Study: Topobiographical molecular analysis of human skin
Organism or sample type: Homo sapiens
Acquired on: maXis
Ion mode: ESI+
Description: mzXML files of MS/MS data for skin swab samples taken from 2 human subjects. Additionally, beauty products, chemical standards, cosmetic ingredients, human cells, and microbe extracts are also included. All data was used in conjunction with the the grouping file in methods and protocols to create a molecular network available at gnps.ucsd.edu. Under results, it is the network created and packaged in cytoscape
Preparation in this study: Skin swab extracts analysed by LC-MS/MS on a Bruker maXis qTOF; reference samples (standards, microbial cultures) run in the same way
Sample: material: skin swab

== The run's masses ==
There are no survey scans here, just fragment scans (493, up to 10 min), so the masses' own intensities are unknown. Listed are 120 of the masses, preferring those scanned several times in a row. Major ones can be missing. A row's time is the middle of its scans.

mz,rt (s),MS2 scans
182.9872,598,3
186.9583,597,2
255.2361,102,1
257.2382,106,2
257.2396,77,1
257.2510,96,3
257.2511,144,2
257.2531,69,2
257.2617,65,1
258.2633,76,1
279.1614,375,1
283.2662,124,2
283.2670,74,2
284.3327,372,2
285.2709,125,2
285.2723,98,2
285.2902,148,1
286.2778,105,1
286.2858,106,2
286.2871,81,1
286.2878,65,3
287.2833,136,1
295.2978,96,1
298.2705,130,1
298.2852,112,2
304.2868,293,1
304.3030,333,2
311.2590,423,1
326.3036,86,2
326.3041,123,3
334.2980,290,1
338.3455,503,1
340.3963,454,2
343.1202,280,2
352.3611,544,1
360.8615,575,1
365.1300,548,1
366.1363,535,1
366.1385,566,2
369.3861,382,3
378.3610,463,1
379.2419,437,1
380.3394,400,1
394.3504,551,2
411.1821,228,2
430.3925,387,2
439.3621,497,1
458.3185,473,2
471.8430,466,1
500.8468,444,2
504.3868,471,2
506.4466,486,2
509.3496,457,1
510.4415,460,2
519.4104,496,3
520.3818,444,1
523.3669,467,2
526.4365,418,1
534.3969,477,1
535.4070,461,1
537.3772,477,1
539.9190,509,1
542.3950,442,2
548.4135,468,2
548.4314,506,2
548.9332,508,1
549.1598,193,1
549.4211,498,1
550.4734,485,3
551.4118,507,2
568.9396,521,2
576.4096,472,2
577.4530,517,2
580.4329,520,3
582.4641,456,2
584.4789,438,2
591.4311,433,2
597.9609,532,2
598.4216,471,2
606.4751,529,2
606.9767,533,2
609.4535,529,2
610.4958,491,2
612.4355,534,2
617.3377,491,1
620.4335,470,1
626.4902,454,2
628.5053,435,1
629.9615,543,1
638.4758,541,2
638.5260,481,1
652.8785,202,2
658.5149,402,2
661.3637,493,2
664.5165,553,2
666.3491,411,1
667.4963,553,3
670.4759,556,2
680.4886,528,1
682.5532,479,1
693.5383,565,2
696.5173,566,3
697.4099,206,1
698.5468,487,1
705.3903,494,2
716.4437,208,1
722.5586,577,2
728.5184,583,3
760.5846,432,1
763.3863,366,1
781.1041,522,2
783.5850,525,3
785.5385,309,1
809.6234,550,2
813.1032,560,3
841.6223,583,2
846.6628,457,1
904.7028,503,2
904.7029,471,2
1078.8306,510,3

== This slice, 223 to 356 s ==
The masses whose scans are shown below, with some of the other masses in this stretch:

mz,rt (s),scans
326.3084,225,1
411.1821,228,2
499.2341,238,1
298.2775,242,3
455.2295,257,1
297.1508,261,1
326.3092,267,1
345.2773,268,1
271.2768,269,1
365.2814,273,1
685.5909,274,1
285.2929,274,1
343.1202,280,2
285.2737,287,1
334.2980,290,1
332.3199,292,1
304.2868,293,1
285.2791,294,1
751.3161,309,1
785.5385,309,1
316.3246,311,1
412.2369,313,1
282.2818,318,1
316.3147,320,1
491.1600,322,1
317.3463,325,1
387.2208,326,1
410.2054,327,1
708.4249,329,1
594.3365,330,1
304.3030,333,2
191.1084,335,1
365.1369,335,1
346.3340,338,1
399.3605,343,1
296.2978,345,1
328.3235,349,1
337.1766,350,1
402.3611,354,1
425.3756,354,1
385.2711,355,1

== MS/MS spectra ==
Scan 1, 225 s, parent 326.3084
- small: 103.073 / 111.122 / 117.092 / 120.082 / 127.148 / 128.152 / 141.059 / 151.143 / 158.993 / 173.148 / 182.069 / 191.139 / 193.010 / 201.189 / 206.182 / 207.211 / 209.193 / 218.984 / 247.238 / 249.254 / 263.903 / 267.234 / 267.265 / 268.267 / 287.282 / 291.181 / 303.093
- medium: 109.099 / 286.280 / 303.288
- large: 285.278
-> Tentative composition C20H40NO2+. This scan alone may not settle the call.
Peak assignments: m/z 103.073 C5H11O2+; m/z 109.099 C8H13+; m/z 117.092 C6H13O2+; m/z 120.082 C8H10N+; m/z 127.148 C9H19+ (loss of C11H21NO2); m/z 207.211 C15H27+ (loss of C5H13NO2); m/z 247.238 C18H31+; m/z 249.254 C18H33+ (loss of C2H7NO2); m/z 267.265 C18H35O+ (loss of C2H5NO); m/z 285.278 C18H37O2+ (loss of C2H3N)

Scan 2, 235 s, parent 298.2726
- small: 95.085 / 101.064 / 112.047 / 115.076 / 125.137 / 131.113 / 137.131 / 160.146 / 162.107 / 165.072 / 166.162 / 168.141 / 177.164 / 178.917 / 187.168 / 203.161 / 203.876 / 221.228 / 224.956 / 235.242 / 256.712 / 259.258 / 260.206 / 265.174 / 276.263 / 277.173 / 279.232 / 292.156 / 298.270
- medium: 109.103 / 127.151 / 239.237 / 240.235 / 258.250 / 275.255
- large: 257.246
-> Tentative composition C18H36NO2+.
Peak assignments: m/z 95.085 C7H11+; m/z 115.076 C6H11O2+ (loss of C12H25N); m/z 137.131 C10H17+ (loss of C8H19NO2); m/z 187.168 C11H23O2+ (loss of C7H13N); m/z 221.228 C16H29+ (loss of C2H7NO2); m/z 235.242 C17H31+ (loss of CH5NO2); m/z 239.237 C16H31O+ (loss of C2H5NO); m/z 257.246 C16H33O2+ (loss of C2H3N); m/z 298.270 precursor

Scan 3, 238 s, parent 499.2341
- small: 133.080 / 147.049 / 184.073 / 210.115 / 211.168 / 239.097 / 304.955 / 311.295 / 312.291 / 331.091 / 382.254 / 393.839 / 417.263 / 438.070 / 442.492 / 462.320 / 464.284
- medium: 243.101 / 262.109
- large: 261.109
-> Tentative composition C26H36NaO8+. This scan alone may not settle the call.
Peak assignments: m/z 243.101 C15H15O3+

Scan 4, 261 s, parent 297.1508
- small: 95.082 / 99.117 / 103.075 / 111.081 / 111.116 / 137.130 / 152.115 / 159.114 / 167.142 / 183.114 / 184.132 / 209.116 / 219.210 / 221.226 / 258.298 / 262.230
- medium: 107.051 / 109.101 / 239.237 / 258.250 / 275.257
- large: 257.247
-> Tentative composition C19H21O3+. This scan alone may not settle the call. Much of the strong signal is not assigned to this ion.

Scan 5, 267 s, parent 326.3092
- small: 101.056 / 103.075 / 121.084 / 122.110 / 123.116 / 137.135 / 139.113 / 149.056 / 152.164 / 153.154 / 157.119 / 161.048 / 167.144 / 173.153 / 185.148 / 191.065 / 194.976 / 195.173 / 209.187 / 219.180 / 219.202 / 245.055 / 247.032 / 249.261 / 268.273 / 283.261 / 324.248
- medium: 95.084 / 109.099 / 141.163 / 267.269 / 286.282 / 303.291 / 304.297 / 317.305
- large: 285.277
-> Tentative composition C20H40NO2+.
Peak assignments: m/z 95.084 C7H11+; m/z 103.075 C5H11O2+; m/z 109.099 C8H13+; m/z 123.116 C9H15+; m/z 139.113 C9H15O+ (loss of C11H25NO); m/z 141.163 C10H21+ (loss of C10H19NO2); m/z 173.153 C10H21O2+ (loss of C10H19N); m/z 195.173 C13H23O+ (loss of C7H17NO); m/z 209.187 C14H25O+ (loss of C6H15NO); m/z 267.269 C18H35O+ (loss of C2H5NO); m/z 283.261 C18H35O2+ (loss of C2H5N); m/z 285.277 C18H37O2+ (loss of C2H3N)

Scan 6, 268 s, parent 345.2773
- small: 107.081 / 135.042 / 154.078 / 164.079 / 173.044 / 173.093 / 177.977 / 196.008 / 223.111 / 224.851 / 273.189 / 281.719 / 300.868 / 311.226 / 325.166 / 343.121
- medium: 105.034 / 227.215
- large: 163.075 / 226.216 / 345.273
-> [M+H]+ of C18H36N2O4; a weak lead is CCCCCCCCCCCC(=O)NCCN(CCO)CC(=O)O or something close to it. This scan alone may not settle the call.
Peak assignments: m/z 105.034 C7H5O+; m/z 107.081 C3H11N2O2+; m/z 135.042 C8H7O2+; m/z 163.075 C10H11O2+; m/z 173.093 C12H13O+; m/z 226.216 C14H28NO+ (loss of C4H9NO3); m/z 345.273 precursor

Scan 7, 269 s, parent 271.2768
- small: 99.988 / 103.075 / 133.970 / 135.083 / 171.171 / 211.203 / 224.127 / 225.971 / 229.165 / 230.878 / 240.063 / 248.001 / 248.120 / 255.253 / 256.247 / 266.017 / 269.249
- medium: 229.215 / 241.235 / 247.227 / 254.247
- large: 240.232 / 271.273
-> [M+H]+ of C16H34N2O; a weak lead is putrescine-C12:0, CCCCCCCCCCCC(=O)NCCCCN or something close to it. This scan alone may not settle the call.
Peak assignments: m/z 211.203 C14H27O+ (loss of C2H8N2); m/z 240.232 C15H30NO+ (loss of CH5N); m/z 254.247 C16H32NO+ (loss of NH3); m/z 271.273 precursor

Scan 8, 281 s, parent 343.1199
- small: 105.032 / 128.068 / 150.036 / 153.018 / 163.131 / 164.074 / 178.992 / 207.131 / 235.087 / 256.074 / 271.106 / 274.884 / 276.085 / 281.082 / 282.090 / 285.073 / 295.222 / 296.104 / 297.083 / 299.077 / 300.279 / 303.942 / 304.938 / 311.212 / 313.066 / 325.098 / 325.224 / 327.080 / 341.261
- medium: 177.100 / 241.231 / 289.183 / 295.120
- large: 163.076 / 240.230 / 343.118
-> Ion formula C19H19O6+; adduct and structure open. This scan alone may not settle the call.

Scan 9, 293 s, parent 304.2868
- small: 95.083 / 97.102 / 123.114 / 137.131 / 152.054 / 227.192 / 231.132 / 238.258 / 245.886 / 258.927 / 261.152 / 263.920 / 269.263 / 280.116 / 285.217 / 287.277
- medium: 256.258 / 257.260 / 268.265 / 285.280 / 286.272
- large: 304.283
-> Tentative composition C17H38NO3+. This scan alone may not settle the call.

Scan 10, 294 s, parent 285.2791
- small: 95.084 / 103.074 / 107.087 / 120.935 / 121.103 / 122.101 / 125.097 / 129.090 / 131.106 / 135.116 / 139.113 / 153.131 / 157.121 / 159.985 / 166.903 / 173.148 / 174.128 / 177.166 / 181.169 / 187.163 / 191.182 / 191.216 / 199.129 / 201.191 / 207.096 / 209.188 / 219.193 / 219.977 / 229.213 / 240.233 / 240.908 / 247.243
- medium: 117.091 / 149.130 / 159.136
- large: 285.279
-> Tentative composition C18H37O2+. This scan alone may not settle the call.

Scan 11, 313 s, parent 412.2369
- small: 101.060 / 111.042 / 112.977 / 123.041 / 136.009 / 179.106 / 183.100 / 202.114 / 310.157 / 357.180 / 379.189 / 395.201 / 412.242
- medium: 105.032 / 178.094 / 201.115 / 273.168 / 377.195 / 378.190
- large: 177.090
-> Ion formula C21H34NO7+; adduct and structure open.
Peak assignments: m/z 101.060 C5H9O2+; m/z 105.032 C7H5O+; m/z 111.042 C6H7O2+; m/z 177.090 C11H13O2+; m/z 179.106 C11H15O2+; m/z 183.100 C10H15O3+; m/z 273.168 C14H25O5+ (loss of C7H9NO2); m/z 377.195 C21H29O6+ (loss of H2O + NH3); m/z 378.190 C20H28NO6+; m/z 395.201 C21H31O7+ (loss of NH3)

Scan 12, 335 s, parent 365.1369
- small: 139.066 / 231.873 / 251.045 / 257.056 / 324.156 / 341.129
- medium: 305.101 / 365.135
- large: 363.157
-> Tentative composition C20H22NaO5+. Another ion of the same compound would help confirm this. Much of the strong signal is not assigned to this ion.

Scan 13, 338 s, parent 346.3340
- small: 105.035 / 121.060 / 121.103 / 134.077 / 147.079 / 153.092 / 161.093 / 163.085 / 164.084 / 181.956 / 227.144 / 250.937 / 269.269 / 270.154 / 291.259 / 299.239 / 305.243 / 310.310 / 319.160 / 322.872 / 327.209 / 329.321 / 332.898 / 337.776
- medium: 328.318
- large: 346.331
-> Tentative composition C20H44NO3+. This scan alone may not settle the call.

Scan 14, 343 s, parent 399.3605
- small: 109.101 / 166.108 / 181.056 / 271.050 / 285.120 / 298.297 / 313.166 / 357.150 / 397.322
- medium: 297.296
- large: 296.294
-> Likely pendecamaine, CCCCCCCCCCCCCCCC(=O)NCCC[N+](C)(C)CC(=O)[O-] or a close isomer (C23H46N2O3, [M+H]+). Likely class: Carboxylic acids and derivatives.
Peak assignments: m/z 296.294 C19H38NO+ (loss of C4H9NO2)

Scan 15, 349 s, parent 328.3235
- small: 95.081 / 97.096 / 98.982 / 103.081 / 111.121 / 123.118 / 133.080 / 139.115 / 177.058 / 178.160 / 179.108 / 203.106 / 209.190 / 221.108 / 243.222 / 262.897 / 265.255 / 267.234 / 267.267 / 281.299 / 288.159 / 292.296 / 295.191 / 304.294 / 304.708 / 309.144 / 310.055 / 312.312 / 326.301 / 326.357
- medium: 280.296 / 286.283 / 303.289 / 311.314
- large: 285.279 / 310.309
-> Likely formula C20H41NO2 ([M+H]+, ion C20H42NO2+).
Peak assignments: m/z 178.160 C12H20N+; m/z 267.267 C18H35O+ (loss of C2H7NO); m/z 280.296 C19H38N+ (loss of CH4O2); m/z 285.279 C18H37O2+ (loss of C2H5N); m/z 310.309 C20H40NO+ (loss of H2O)

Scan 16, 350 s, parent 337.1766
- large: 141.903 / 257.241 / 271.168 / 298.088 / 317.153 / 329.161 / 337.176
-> Tentative composition C17H30KO4+. Another ion of the same compound would help confirm this.

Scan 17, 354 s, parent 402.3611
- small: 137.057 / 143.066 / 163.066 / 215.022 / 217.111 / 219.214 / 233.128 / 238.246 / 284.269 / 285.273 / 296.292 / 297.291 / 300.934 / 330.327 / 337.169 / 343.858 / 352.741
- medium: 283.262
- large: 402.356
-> [M]+ of C23H48NO4; a weak lead is 2-hexadecanoyloxyethyl-bis(2-hydroxyethyl)-methylazanium, CCCCCCCCCCCCCCCC(=O)OCC[N+](C)(CCO)CCO or something close to it. This scan alone may not settle the call.
Peak assignments: m/z 283.262 C18H35O2+ (loss of C5H13NO2); m/z 296.292 C19H38NO+ (loss of C4H10O3); m/z 402.356 precursor

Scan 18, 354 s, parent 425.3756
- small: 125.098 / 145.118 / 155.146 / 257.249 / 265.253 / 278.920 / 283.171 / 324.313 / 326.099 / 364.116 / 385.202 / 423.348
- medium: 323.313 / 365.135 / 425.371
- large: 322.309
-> [M+H]+ of C25H48N2O3; a weak lead is CCCCCCCCC=CCCCCCCCC(=O)NCCC[N+](C)(C)CC(=O)[O-] or something close to it.
Peak assignments: m/z 322.309 C21H40NO+ (loss of C4H9NO2); m/z 425.371 precursor

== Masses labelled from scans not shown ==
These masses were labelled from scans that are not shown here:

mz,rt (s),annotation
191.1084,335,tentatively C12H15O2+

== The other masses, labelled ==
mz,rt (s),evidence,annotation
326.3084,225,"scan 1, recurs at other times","tentatively C20H40NO2+ (perhaps background, or a peak's tail)"
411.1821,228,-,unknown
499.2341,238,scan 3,tentatively C26H36NaO8+
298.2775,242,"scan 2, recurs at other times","tentatively C18H36NO2+ (perhaps background, or a peak's tail)"
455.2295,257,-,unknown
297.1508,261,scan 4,tentatively C19H21O3+ (the spectrum may be mixed)
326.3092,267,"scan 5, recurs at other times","tentatively C20H40NO2+ (perhaps background, or a peak's tail)"
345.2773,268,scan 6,"tentatively CCCCCCCCCCCC(=O)NCCN(CCO)CC(=O)O or an isomer, C18H36N2O4 [M+H]+, usually a lab contaminant"
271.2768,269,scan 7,"tentatively putrescine-C12:0 or an isomer, C16H34N2O [M+H]+"
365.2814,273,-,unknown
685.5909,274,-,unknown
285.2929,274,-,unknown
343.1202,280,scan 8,probably C19H19O6+
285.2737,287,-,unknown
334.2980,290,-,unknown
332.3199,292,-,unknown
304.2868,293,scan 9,tentatively C17H38NO3+
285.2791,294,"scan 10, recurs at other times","tentatively C18H37O2+ (perhaps background, or a peak's tail)"
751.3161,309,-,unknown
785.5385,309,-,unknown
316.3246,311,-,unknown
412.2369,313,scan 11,C21H34NO7+
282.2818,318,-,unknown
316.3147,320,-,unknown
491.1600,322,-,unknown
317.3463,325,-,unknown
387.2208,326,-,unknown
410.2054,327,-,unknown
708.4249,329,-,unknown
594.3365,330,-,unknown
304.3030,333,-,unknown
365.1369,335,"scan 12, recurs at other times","tentatively C20H22NaO5+ (the spectrum may be mixed) (perhaps background, or a peak's tail)"
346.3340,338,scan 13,tentatively C20H44NO3+
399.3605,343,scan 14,"likely pendecamaine or an isomer, C23H46N2O3 [M+H]+, usually a lab contaminant"
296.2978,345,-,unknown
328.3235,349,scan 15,probably C20H41NO2 [M+H]+
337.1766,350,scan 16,tentatively C17H30KO4+
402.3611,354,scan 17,"tentatively 2-hexadecanoyloxyethyl-bis(2-hydroxyethyl)-methylazanium or an isomer, C23H48NO4 [M]+, usually a lab contaminant"
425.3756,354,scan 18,"tentatively CCCCCCCCC=CCCCCCCCC(=O)NCCC[N+](C)(C)CC(=O)[O-] or an isomer, C25H48N2O3 [M+H]+, usually a lab contaminant"
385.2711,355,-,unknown